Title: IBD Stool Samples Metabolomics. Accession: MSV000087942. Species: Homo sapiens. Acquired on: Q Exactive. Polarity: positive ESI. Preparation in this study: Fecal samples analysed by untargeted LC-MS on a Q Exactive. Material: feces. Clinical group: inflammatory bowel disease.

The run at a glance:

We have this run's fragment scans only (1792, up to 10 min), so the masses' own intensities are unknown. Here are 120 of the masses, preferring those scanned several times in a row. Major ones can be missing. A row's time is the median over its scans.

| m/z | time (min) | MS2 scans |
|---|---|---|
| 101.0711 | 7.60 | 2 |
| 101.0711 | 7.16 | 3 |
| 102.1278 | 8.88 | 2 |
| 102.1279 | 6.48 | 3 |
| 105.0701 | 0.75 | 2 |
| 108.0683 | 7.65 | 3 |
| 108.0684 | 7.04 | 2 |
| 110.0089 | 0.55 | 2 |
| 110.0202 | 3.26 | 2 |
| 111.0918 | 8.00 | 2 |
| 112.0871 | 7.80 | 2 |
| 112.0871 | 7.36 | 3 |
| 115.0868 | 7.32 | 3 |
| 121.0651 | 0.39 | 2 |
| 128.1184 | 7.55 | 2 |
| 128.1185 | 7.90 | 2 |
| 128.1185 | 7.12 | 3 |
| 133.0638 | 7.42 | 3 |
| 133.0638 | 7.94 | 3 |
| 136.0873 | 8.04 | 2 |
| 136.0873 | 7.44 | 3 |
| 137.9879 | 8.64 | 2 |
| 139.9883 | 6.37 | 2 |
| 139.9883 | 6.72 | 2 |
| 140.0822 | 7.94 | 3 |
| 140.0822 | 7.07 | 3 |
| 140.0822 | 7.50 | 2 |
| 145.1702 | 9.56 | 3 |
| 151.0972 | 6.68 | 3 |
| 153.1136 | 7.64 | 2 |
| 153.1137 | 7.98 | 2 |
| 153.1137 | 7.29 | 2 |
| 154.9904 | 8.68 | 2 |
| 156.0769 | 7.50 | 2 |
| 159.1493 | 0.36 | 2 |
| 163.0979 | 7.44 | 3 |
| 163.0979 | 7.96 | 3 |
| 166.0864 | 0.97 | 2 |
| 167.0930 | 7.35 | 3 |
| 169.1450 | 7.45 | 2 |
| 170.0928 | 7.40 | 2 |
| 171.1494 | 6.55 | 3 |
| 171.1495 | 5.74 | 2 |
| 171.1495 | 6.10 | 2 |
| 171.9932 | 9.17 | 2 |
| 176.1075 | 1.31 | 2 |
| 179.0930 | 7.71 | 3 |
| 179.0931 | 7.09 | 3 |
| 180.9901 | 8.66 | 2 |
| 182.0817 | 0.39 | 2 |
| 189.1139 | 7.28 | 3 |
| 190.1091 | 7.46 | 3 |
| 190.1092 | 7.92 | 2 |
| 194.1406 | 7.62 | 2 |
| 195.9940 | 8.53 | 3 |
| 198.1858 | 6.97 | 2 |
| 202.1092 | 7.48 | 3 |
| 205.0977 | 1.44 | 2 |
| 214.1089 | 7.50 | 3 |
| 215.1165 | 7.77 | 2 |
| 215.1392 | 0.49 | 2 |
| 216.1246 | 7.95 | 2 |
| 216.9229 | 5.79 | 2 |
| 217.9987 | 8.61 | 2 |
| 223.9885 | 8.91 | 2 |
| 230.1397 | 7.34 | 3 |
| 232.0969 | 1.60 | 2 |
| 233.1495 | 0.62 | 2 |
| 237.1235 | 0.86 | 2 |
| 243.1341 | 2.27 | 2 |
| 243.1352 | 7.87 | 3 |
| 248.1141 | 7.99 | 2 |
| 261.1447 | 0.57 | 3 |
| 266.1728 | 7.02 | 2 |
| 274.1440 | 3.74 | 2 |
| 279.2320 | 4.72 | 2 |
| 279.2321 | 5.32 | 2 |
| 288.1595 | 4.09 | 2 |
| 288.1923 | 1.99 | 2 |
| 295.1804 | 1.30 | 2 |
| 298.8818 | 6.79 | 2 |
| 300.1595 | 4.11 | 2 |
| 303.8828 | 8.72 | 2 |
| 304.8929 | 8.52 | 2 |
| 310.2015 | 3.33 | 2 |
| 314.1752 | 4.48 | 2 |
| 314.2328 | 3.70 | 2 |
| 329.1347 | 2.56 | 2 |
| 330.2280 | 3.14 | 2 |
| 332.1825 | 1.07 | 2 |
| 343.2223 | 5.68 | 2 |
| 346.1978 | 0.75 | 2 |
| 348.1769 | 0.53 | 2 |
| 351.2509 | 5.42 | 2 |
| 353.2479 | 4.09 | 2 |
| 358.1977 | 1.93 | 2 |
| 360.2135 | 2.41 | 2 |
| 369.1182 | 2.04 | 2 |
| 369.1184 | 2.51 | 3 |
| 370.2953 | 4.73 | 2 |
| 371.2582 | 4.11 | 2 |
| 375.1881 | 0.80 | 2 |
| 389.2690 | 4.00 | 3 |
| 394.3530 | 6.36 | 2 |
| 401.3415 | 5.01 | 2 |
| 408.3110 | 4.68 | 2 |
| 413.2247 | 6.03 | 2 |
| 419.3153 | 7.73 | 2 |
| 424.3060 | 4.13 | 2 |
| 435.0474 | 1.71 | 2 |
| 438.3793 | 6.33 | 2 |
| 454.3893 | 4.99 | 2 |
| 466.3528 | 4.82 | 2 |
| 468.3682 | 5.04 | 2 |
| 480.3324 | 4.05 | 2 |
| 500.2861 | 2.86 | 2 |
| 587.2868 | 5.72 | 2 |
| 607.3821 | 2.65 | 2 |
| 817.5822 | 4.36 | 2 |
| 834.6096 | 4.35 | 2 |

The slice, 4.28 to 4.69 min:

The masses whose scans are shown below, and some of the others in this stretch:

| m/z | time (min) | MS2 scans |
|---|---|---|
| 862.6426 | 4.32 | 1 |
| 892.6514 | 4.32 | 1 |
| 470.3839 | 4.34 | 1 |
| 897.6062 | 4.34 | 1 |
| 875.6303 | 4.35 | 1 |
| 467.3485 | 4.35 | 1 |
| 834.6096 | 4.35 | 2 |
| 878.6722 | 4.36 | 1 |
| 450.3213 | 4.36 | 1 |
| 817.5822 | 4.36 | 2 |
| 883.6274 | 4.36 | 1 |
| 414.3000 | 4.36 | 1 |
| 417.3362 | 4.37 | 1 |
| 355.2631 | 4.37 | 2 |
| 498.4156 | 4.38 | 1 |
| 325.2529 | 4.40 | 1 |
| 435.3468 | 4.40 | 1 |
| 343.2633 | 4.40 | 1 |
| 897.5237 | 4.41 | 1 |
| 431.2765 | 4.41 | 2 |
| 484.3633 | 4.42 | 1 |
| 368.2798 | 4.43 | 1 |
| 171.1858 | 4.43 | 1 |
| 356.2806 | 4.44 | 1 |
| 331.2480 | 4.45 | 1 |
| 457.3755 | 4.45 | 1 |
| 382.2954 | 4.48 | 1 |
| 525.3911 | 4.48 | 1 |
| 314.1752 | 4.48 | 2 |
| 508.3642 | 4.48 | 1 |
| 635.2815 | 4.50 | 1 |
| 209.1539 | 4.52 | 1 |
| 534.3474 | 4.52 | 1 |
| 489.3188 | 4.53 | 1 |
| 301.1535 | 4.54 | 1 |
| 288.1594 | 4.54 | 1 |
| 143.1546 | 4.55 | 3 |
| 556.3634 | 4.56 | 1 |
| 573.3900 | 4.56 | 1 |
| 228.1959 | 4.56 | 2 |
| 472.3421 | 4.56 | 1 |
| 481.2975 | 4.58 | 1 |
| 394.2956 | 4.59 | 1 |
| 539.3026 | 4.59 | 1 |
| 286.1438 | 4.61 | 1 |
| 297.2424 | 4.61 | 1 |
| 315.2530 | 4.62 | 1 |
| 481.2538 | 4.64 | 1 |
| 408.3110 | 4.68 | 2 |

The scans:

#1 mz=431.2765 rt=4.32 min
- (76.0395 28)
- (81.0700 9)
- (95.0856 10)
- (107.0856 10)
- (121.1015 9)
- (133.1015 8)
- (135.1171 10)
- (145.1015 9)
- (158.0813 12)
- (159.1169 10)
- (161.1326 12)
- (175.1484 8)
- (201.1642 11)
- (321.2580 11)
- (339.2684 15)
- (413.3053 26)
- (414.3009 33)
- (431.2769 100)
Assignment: Tentative composition C24H40NaO5+.
Annotated peaks: 431.2769 C24H40NaO5+ (precursor) | 339.2684 C24H35O+ | 201.1642 C15H21+ | 175.1484 C13H19+ | 161.1326 C12H17+ | 159.1169 C12H15+ | 145.1015 C11H13+ | 135.1171 C10H15+ | 133.1015 C10H13+ | 121.1015 C9H13+ | 107.0856 C8H11+ | 95.0856 C7H11+ | 81.0700 C6H9+

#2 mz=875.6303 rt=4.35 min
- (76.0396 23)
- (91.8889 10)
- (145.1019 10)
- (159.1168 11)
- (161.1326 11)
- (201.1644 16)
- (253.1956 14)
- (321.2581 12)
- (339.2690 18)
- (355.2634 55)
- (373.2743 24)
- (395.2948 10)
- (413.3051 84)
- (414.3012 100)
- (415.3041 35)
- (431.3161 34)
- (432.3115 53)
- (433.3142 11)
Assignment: Fragments with one fitting formula: 161.1326 C12H17+, 159.1168 C12H15+, 145.1019 C11H13+, 76.0396 C2H6NO2+. No formula scored well. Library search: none.

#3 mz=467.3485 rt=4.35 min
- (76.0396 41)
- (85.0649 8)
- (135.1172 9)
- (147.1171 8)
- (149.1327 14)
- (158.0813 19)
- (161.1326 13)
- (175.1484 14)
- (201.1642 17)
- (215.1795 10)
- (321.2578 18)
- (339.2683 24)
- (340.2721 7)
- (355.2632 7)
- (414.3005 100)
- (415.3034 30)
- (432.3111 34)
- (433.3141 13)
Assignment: Tentative: Glycoursodeoxycholic acid (C26H43NO5, [M+NH4]+), CC(CCC(=O)NCC(=O)O)C1CCC2C3C(O)CC4CC(O)CCC4(C)C3CCC12C, or a close isomer. Belongs to Steroids and steroid derivatives.
Annotated peaks: 432.3111 C26H42NO4+ loss of H2O + NH3 | 414.3005 C26H40NO3+ loss of 2 H2O + NH3 | 339.2683 C24H35O+ | 321.2578 C24H33+ | 215.1795 C16H23+ | 201.1642 C15H21+ | 175.1484 C13H19+ | 161.1326 C12H17+ | 158.0813 C7H12NO3+ | 149.1327 C11H17+ | 147.1171 C11H15+ | 76.0396 C2H6NO2+

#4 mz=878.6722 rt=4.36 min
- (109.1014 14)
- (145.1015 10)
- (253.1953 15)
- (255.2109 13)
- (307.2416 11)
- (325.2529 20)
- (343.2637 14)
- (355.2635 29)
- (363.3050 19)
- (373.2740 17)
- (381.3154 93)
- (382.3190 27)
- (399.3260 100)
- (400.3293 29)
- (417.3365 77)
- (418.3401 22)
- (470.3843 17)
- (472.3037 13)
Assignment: Fragments with one fitting formula: 145.1015 C11H13+, 109.1014 C8H13+. No formula scored well. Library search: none.

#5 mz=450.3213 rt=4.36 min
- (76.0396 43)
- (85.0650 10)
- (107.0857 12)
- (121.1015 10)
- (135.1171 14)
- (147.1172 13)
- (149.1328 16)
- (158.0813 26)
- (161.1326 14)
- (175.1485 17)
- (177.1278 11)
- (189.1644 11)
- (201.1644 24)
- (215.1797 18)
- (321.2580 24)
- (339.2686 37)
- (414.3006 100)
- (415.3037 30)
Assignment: Appears at about the same time as scan 3, and the two masses fit one molecule, C26H43NO5, as [M+NH4]+ there and [M+H]+ here. [M+H]+, C26H43NO5, C12CC(O)CCC1(C)C1CCC3(C)C(C(C)CCC(=O)NCC(=O)O)CCC3C1C(O)C2, Glycoursodeoxycholic acid [level 2].
Annotated peaks: 414.3006 C26H40NO3+ loss of 2 H2O | 339.2686 C24H35O+ | 321.2580 C24H33+ | 215.1797 C16H23+ | 201.1644 C15H21+ | 189.1644 C14H21+ | 177.1278 C12H17O+ | 175.1485 C13H19+ | 161.1326 C12H17+ | 158.0813 C7H12NO3+ (piece *C(C)CCC(=O)NCC(=O)O) | 149.1328 C11H17+ | 147.1172 C11H15+ | 135.1171 C10H15+ | 121.1015 C9H13+ | 107.0857 C8H11+ | 85.0650 C5H9O+ | 76.0396 C2H6NO2+

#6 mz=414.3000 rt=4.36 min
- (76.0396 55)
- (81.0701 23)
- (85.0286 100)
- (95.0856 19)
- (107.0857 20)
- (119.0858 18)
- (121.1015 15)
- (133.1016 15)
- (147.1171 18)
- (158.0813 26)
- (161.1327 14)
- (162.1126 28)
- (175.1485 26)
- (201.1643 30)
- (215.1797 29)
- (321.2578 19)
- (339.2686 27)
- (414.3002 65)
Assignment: Appears at about the same time as scan 5, and the two masses fit one molecule, C26H43NO5, as [M+H]+ there and [M+H-2H2O]+ here. The ion is then C26H40NO3+.
Annotated peaks: 414.3002 C26H40NO3+ (precursor) | 339.2686 C24H35O+ loss of C2H5NO2 | 321.2578 C24H33+ loss of C2H7NO3 | 215.1797 C16H23+ | 201.1643 C15H21+ | 175.1485 C13H19+ | 162.1126 C7H16NO3+ | 161.1327 C12H17+ | 158.0813 C7H12NO3+ | 147.1171 C11H15+ | 133.1016 C10H13+ | 121.1015 C9H13+ | 119.0858 C9H11+ | 107.0857 C8H11+ | 95.0856 C7H11+ | 85.0286 C4H5O2+ | 81.0701 C6H9+ | 76.0396 C2H6NO2+

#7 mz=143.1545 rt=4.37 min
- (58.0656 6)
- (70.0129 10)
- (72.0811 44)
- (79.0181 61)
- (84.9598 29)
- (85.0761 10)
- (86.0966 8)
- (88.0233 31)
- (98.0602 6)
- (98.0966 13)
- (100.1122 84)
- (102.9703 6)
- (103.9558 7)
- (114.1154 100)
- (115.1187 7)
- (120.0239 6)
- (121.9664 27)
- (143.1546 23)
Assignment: C8H19N2+; most likely C8H18N2 as [M+H]+. No structure assigned.
Annotated peaks: 143.1546 C8H19N2+ (precursor) | 100.1122 C6H14N+ loss of C2H5N | 98.0966 C6H12N+ loss of C2H7N | 86.0966 C5H12N+ loss of C3H7N | 85.0761 C4H9N2+ loss of C4H10 | 72.0811 C4H10N+ loss of C4H9N | 58.0656 C3H8N+ loss of C5H11N

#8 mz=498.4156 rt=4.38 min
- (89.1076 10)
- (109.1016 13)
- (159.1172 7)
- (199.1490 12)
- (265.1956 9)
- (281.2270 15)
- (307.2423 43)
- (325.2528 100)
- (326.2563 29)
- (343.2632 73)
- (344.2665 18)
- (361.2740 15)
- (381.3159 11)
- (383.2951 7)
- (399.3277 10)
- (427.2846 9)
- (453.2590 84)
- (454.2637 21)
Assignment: Fragments with one fitting formula: 159.1172 C12H15+, 109.1016 C8H13+, 89.1076 C4H13N2+. No formula scored well. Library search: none.

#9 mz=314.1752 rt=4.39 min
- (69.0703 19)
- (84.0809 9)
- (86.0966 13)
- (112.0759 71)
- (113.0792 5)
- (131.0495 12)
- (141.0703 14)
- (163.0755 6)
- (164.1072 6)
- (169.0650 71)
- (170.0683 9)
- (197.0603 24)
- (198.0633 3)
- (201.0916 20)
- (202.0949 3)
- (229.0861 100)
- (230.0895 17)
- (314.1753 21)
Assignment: The ion is C19H24NO3+.
Annotated peaks: 314.1753 C19H24NO3+ (precursor) | 229.0861 C14H13O3+ loss of C5H11N | 201.0916 C13H13O2+ | 197.0603 C13H9O2+ | 169.0650 C12H9O+ | 164.1072 C10H14NO+ | 163.0755 C10H11O2+ | 141.0703 C11H9+ | 131.0495 C9H7O+ | 112.0759 C6H10NO+ | 86.0966 C5H12N+ | 84.0809 C5H10N+ | 69.0703 C5H9+

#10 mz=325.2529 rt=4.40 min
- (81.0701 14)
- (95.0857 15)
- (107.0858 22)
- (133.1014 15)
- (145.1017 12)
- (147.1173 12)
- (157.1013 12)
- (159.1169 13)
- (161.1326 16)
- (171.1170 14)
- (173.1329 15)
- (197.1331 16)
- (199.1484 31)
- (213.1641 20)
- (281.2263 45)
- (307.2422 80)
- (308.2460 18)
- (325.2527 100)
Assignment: The ion is C23H33O+.
Annotated peaks: 325.2527 C23H33O+ (precursor) | 307.2422 C23H31+ loss of H2O | 281.2263 C21H29+ loss of C2H4O | 213.1641 C16H21+ | 199.1484 C15H19+ | 197.1331 C15H17+ | 173.1329 C13H17+ | 171.1170 C13H15+ | 161.1326 C12H17+ | 159.1169 C12H15+ | 157.1013 C12H13+ | 147.1173 C11H15+ | 145.1017 C11H13+ | 133.1014 C10H13+ | 107.0858 C8H11+ | 95.0857 C7H11+ | 81.0701 C6H9+

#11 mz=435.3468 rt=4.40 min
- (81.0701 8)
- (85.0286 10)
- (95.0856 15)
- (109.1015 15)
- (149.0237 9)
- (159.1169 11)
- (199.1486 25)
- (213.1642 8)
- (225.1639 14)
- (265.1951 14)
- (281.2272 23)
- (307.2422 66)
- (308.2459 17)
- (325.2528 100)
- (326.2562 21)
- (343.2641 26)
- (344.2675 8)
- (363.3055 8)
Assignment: Tentative composition C27H47O4+. Some main peaks are unassigned, so the spectrum may be mixed.

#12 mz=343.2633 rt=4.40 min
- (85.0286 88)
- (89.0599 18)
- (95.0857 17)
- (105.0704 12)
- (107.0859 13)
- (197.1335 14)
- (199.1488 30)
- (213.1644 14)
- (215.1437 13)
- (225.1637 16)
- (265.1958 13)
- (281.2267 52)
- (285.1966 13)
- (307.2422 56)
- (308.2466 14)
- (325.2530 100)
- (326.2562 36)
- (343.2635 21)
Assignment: Tentative composition C23H35O2+.
Annotated peaks: 343.2635 C23H35O2+ (precursor) | 325.2530 C23H33O+ loss of H2O | 307.2422 C23H31+ loss of 2 H2O | 281.2267 C21H29+ loss of C2H6O2 | 265.1958 C20H25+ | 225.1637 C17H21+ | 215.1437 C15H19O+ | 213.1644 C16H21+ | 199.1488 C15H19+ | 197.1335 C15H17+ | 107.0859 C8H11+ | 105.0704 C8H9+ | 95.0857 C7H11+ | 85.0286 C4H5O2+

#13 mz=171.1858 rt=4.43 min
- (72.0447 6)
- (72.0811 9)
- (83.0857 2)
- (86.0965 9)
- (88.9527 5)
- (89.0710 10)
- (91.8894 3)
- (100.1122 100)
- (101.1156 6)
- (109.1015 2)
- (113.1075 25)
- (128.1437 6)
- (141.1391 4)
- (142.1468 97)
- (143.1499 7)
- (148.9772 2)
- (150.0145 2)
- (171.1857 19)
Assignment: C10H23N2+; most likely C10H22N2 as [M+H]+. No structure assigned.
Possible structures for C10H22N2 [M+H]+ (probability): 0.17 N,N,N',N'-tetraethylethene-1,2-diamine, CCN(C=CN(CC)CC)CC | 0.83 something else
Annotated peaks: 171.1857 C10H23N2+ (precursor) | 128.1437 C8H18N+ loss of C2H5N | 113.1075 C6H13N2+ loss of C4H10 | 100.1122 C6H14N+ loss of C4H9N | 86.0965 C5H12N+ loss of C5H11N | 72.0811 C4H10N+ loss of C6H13N

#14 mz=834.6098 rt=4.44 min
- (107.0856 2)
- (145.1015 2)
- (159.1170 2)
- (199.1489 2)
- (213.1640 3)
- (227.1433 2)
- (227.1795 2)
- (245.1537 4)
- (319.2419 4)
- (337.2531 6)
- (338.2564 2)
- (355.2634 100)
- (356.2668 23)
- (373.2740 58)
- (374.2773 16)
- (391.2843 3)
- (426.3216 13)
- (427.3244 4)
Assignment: The ion is C48H84NO10+.
Annotated peaks: 426.3216 C24H44NO5+ | 373.2740 C24H37O3+ | 355.2634 C24H35O2+ | 337.2531 C24H33O+ | 245.1537 C16H21O2+

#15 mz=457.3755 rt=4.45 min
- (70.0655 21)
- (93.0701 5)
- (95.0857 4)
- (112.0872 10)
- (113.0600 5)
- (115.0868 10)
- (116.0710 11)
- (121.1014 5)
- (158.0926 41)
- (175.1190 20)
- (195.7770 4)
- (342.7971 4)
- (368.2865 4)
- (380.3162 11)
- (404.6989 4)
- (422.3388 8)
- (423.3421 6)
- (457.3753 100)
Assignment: Tentative composition C24H49N4O4+. Likely class: Carboxylic acids and derivatives.
Possible structures for C24H48N4O4 [M+H]+ (probability): 0.11 CCCCCCCCCCCCCCCC(O)CC(=O)NC(CCCNC(=N)N)C(=O)O (in silico) | 0.89 something else
Annotated peaks: 457.3753 C24H49N4O4+ (precursor) | 422.3388 C24H44N3O3+ loss of H2O + NH3 | 380.3162 C23H42NO3+ loss of CH7N3O | 175.1190 C6H15N4O2+ | 158.0926 C6H12N3O2+ | 121.1014 C9H13+ | 116.0710 C5H10NO2+ | 115.0868 C5H11N2O+ | 113.0600 C6H9O2+ | 112.0872 C5H10N3+ | 95.0857 C7H11+ | 93.0701 C7H9+ | 70.0655 C4H8N+

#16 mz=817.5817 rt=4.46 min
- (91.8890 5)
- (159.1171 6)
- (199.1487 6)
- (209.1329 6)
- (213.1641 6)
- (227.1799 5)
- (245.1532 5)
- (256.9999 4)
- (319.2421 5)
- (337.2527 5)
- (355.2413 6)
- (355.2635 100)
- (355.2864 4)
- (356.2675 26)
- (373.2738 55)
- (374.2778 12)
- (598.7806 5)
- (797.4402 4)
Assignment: The ion is C48H81O10+. Likely class: Steroids and steroid derivatives.
Annotated peaks: 373.2738 C24H37O3+ | 355.2635 C24H35O2+ | 355.2413 C27H31+ | 337.2527 C24H33O+ | 319.2421 C24H31+ | 245.1532 C16H21O2+ | 227.1799 C17H23+ | 213.1641 C16H21+ | 209.1329 C16H17+ | 199.1487 C15H19+ | 159.1171 C12H15+

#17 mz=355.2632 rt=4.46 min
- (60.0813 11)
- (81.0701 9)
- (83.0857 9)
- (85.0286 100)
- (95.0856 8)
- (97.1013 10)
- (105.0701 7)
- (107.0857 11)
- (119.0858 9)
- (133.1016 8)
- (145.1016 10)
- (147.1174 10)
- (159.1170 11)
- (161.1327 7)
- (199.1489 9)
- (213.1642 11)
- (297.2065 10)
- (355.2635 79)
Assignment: The ion is C24H35O2+. Likely class: Steroids and steroid derivatives. Possibly formed in the source.
Annotated peaks: 355.2635 C24H35O2+ (precursor) | 213.1642 C16H21+ | 199.1489 C15H19+ | 161.1327 C12H17+ | 159.1170 C12H15+ | 147.1174 C11H15+ | 145.1016 C11H13+ | 133.1016 C10H13+ | 119.0858 C9H11+ | 107.0857 C8H11+ | 105.0701 C8H9+ | 97.1013 C7H13+ | 95.0856 C7H11+ | 85.0286 C4H5O2+ | 83.0857 C6H11+ | 81.0701 C6H9+

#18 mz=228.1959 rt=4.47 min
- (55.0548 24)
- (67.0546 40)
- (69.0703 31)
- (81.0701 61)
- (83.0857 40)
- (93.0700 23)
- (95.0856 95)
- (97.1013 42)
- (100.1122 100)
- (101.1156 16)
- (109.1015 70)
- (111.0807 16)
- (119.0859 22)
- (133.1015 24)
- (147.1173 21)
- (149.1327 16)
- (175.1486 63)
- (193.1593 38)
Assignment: The ion is C13H26NO2+.
Annotated peaks: 193.1593 C13H21O+ loss of H2O + NH3 | 175.1486 C13H19+ loss of 2 H2O + NH3 | 149.1327 C11H17+ | 147.1173 C11H15+ | 133.1015 C10H13+ | 119.0859 C9H11+ | 111.0807 C7H11O+ | 109.1015 C8H13+ | 100.1122 C6H14N+ | 97.1013 C7H13+ | 95.0856 C7H11+ | 93.0700 C7H9+ | 83.0857 C6H11+ | 81.0701 C6H9+ | 69.0703 C5H9+ | 67.0546 C5H7+ | 55.0548 C4H7+

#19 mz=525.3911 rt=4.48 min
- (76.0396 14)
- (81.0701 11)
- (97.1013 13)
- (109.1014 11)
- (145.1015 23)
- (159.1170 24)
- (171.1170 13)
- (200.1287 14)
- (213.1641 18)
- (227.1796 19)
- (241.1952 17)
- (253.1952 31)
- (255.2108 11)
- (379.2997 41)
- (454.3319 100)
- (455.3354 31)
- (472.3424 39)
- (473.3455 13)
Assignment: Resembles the [M+NH4]+ spectrum of trihydroxycholestanoic acid (CC(CCCC(C)C1CCC2C3C(O)CC4CC(O)CCC4(C)C3CC(O)C12C)C(=O)O, m/z 468.3684); the precursor differs by +C2H3NO. Formula C29H49NO6, [M+NH4]+. The scaffold is a hypothesis.
Annotated peaks: 472.3424 C29H46NO4+ loss of 2 H2O + NH3 | 454.3319 C29H44NO3+ | 379.2997 C27H39O+ | 255.2108 C19H27+ | 253.1952 C19H25+ | 241.1952 C18H25+ | 227.1796 C17H23+ | 213.1641 C16H21+ | 171.1170 C13H15+ | 159.1170 C12H15+ | 145.1015 C11H13+ | 109.1014 C8H13+ | 97.1013 C7H13+ | 81.0701 C6H9+

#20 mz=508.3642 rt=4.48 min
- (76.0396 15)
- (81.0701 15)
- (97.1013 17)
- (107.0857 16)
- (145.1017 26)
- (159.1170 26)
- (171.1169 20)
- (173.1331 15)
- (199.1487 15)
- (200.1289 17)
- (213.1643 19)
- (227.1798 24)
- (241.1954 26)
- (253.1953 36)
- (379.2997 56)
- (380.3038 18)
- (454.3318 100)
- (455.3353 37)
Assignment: Comes out with scan 19, and the two masses fit one molecule, C29H49NO6, as [M+NH4]+ there and [M+H]+ here. The ion is then C29H50NO6+.
Possible structures for C29H49NO6 [M+H]+ (probability): 0.12 CC(CCCC(C)C1CCC2C3C(O)CC4CC(O)CCC4(C)C3CC(O)C12C)C(=O)NCC(=O)O (in silico) | 0.88 something else
Annotated peaks: 454.3318 C29H44NO3+ loss of 3 H2O | 379.2997 C27H39O+ | 253.1953 C19H25+ | 241.1954 C18H25+ | 227.1798 C17H23+ | 213.1643 C16H21+ | 200.1289 C10H18NO3+ | 199.1487 C15H19+ | 173.1331 C13H17+ | 171.1169 C13H15+ | 159.1170 C12H15+ | 145.1017 C11H13+ | 107.0857 C8H11+ | 97.1013 C7H13+ | 81.0701 C6H9+ | 76.0396 C2H6NO2+

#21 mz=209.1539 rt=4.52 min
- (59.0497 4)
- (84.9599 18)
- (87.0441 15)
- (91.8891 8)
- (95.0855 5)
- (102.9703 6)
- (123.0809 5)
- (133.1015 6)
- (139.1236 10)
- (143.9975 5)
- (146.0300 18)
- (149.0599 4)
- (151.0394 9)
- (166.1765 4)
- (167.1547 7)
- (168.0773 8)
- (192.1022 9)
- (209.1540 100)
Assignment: Fragments with one fitting formula: 167.1547 C10H19N2+, 139.1236 C8H15N2+, 133.1015 C10H13+, 123.0809 C8H11O+, 95.0855 C7H11+, 87.0441 C4H7O2+, 59.0497 C3H7O+. No formula scored well. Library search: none.

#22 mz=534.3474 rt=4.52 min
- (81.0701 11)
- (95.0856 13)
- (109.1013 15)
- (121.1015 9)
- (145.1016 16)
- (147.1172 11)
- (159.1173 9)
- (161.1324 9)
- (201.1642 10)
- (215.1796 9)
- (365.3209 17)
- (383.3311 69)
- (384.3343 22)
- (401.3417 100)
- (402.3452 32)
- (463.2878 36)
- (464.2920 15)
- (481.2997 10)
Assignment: C27H52NO7S+; most likely C27H48O7S as [M+NH4]+. No structure assigned.

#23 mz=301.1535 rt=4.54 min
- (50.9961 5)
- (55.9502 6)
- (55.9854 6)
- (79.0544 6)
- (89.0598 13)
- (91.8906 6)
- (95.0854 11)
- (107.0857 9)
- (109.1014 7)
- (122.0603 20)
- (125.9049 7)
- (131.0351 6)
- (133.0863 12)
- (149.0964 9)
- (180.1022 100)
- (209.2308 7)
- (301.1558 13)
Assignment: The ion is C17H21N2O3+.
Annotated peaks: 301.1558 C17H21N2O3+ (precursor) | 180.1022 C10H14NO2+ | 149.0964 C10H13O+ | 122.0603 C7H8NO+ | 109.1014 C8H13+ | 107.0857 C8H11+ | 95.0854 C7H11+ | 79.0544 C6H7+

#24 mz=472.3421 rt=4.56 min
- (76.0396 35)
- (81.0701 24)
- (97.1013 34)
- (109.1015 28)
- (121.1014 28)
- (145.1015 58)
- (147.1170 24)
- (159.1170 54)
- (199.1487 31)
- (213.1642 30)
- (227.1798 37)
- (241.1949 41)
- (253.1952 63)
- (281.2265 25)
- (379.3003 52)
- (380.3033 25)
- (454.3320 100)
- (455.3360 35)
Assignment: Appears at about the same time as scan 19, and the two masses fit one molecule, C29H49NO6, as [M+NH4]+ there and [M+H-2H2O]+ here. That would make the ion C29H46NO4+.
Annotated peaks: 454.3320 C29H44NO3+ loss of H2O | 379.3003 C27H39O+ loss of C2H7NO3 | 281.2265 C21H29+ | 253.1952 C19H25+ | 241.1949 C18H25+ | 227.1798 C17H23+ | 213.1642 C16H21+ | 199.1487 C15H19+ | 159.1170 C12H15+ | 147.1170 C11H15+ | 145.1015 C11H13+ | 121.1014 C9H13+ | 109.1015 C8H13+ | 97.1013 C7H13+ | 81.0701 C6H9+ | 76.0396 C2H6NO2+

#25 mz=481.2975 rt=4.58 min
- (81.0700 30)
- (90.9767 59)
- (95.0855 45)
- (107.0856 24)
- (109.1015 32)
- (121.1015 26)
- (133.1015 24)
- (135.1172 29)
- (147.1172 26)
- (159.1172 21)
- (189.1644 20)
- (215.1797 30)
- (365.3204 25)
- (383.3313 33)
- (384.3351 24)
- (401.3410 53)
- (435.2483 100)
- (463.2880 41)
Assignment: The ion is C27H45O5S+. Likely class: Steroids and steroid derivatives.
Annotated peaks: 463.2880 C27H43O4S+ loss of H2O | 401.3410 C27H45O2+ loss of SO3 | 383.3313 C27H43O+ loss of H2O4S | 215.1797 C16H23+ | 189.1644 C14H21+ | 159.1172 C12H15+ | 147.1172 C11H15+ | 135.1172 C10H15+ | 133.1015 C10H13+ | 121.1015 C9H13+ | 109.1015 C8H13+ | 107.0856 C8H11+ | 95.0855 C7H11+ | 81.0700 C6H9+

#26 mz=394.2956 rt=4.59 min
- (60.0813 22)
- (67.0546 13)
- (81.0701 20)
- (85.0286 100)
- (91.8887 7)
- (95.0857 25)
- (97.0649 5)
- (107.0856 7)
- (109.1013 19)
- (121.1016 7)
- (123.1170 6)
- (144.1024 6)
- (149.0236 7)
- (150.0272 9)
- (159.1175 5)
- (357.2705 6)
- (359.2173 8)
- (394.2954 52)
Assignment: The ion is C23H40NO4+. Likely class: Fatty Acyls.
Annotated peaks: 394.2954 C23H40NO4+ (precursor) | 159.1175 C12H15+ | 149.0236 C8H5O3+ | 144.1024 C7H14NO2+ | 123.1170 C9H15+ | 121.1016 C9H13+ | 109.1013 C8H13+ | 107.0856 C8H11+ | 97.0649 C6H9O+ | 95.0857 C7H11+ | 85.0286 C4H5O2+ | 81.0701 C6H9+ | 67.0546 C5H7+ | 60.0813 C3H10N+

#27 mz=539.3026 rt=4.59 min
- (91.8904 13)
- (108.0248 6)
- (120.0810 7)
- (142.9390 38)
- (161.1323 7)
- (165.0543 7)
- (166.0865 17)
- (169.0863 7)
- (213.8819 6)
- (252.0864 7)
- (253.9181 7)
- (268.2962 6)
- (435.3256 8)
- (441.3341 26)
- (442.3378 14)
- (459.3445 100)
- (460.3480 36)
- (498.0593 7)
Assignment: Appears at about the same time as scan 22, and the two masses fit one molecule, C27H48O7S, as [M+NH4]+ there and [M+Na]+ here. That would make the ion C27H48NaO7S+.
Annotated peaks: 459.3445 C27H48NaO4+ loss of SO3 | 441.3341 C27H46NaO3+ loss of H2O4S | 169.0863 C9H13O3+ | 165.0543 C9H9O3+ | 161.1323 C12H17+

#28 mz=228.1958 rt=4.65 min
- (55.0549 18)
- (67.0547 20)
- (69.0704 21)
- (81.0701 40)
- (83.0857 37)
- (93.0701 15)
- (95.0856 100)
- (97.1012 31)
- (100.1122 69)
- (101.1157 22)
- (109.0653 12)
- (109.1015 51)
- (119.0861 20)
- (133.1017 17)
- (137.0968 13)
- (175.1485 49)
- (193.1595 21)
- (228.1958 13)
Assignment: The ion is C13H26NO2+.
Annotated peaks: 228.1958 C13H26NO2+ (precursor) | 193.1595 C13H21O+ loss of H2O + NH3 | 175.1485 C13H19+ loss of 2 H2O + NH3 | 133.1017 C10H13+ | 119.0861 C9H11+ | 109.1015 C8H13+ | 109.0653 C7H9O+ | 100.1122 C6H14N+ | 97.1012 C7H13+ | 95.0856 C7H11+ | 93.0701 C7H9+ | 83.0857 C6H11+ | 81.0701 C6H9+ | 69.0704 C5H9+ | 67.0547 C5H7+ | 55.0549 C4H7+

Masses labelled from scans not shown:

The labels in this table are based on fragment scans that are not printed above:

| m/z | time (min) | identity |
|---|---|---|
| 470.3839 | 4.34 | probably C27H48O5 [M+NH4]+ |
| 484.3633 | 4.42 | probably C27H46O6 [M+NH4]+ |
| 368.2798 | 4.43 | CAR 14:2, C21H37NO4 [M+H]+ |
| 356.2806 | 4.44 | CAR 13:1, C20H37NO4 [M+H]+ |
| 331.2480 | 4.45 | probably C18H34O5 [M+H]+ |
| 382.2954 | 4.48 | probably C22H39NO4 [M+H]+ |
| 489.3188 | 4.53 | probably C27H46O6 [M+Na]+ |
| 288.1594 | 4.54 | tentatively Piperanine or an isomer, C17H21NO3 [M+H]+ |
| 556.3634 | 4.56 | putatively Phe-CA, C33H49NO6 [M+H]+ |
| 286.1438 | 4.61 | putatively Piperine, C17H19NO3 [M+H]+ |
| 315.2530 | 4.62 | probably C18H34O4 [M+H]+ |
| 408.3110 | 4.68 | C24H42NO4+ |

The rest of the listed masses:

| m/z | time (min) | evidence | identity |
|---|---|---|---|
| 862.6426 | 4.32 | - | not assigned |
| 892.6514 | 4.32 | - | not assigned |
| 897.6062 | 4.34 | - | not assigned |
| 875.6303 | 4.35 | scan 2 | not assigned |
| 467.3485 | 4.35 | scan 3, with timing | probably [M+NH4]+ of the molecule that gives 450.3213 (putatively Glycoursodeoxycholic acid) |
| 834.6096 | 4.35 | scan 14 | C48H84NO10+ |
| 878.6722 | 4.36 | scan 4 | not assigned |
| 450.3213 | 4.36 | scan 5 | putatively Glycoursodeoxycholic acid, C26H43NO5 [M+H]+ |
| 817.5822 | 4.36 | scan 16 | C48H81O10+ |
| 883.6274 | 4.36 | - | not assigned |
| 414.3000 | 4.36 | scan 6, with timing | probably [M+H-2H2O]+ of the molecule that gives 450.3213 (putatively Glycoursodeoxycholic acid) |
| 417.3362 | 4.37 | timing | probably [M+H-2H2O]+ of the molecule that gives 470.3839 (C27H48O5) |
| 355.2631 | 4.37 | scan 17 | C24H35O2+ |
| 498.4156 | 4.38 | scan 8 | not assigned |
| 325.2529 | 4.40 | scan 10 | C23H33O+ |
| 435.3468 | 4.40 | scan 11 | tentatively C27H47O4+ (the spectrum may be mixed) |
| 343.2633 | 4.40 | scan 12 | tentatively C23H35O2+ |
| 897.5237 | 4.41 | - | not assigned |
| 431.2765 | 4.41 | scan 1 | tentatively C24H40NaO5+ |
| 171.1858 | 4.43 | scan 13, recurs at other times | probably C10H22N2 [M+H]+ (perhaps background, or a peak's tail) |
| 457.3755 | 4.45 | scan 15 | tentatively C24H49N4O4+ |
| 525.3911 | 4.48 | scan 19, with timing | probably [M+NH4]+ of the molecule that gives 508.3642 (C29H49NO6) |
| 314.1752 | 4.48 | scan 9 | C19H24NO3+ |
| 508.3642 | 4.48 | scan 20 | probably C29H49NO6 [M+H]+ |
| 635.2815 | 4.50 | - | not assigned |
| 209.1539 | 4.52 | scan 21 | not assigned |
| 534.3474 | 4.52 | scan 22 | probably C27H48O7S [M+NH4]+ |
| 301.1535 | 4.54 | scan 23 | C17H21N2O3+ |
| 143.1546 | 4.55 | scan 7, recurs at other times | probably C8H18N2 [M+H]+ (perhaps background, or a peak's tail) |
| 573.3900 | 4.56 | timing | probably [M+NH4]+ of the molecule that gives 556.3634 (putatively Phe-CA) |
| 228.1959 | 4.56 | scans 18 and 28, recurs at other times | C13H26NO2+ (perhaps background, or a peak's tail) |
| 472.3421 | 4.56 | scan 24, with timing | probably [M+H-2H2O]+ of the molecule that gives 508.3642 (C29H49NO6) |
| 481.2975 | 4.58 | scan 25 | C27H45O5S+ |
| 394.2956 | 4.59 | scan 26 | C23H40NO4+ |
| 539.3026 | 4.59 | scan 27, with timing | probably [M+Na]+ of the molecule that gives 534.3474 (C27H48O7S) |
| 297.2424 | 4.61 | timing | probably [M+H-H2O]+ of the molecule that gives 315.2530 (C18H34O4) |
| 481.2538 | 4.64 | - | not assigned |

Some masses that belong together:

- At 4.34 min, 2 masses probably come from one molecule, C27H48O5: 470.3839 [M+NH4]+ and 417.3362 [M+H-2H2O]+.
- At 4.36 min, 3 masses probably come from one molecule, putatively Glycoursodeoxycholic acid (C26H43NO5): 450.3213 [M+H]+, 467.3485 [M+NH4]+ and 414.3000 [M+H-2H2O]+.
- At 4.48 min, 3 masses probably come from one molecule, C29H49NO6: 508.3642 [M+H]+, 525.3911 [M+NH4]+ and 472.3421 [M+H-2H2O]+.
- At 4.52 min, 2 masses probably come from one molecule, C27H48O7S: 534.3474 [M+NH4]+ and 539.3026 [M+Na]+.
- At 4.56 min, 2 masses probably come from one molecule, putatively Phe-CA (C33H49NO6): 556.3634 [M+H]+ and 573.3900 [M+NH4]+.
- At 4.62 min, 2 masses probably come from one molecule, C18H34O4: 315.2530 [M+H]+ and 297.2424 [M+H-H2O]+.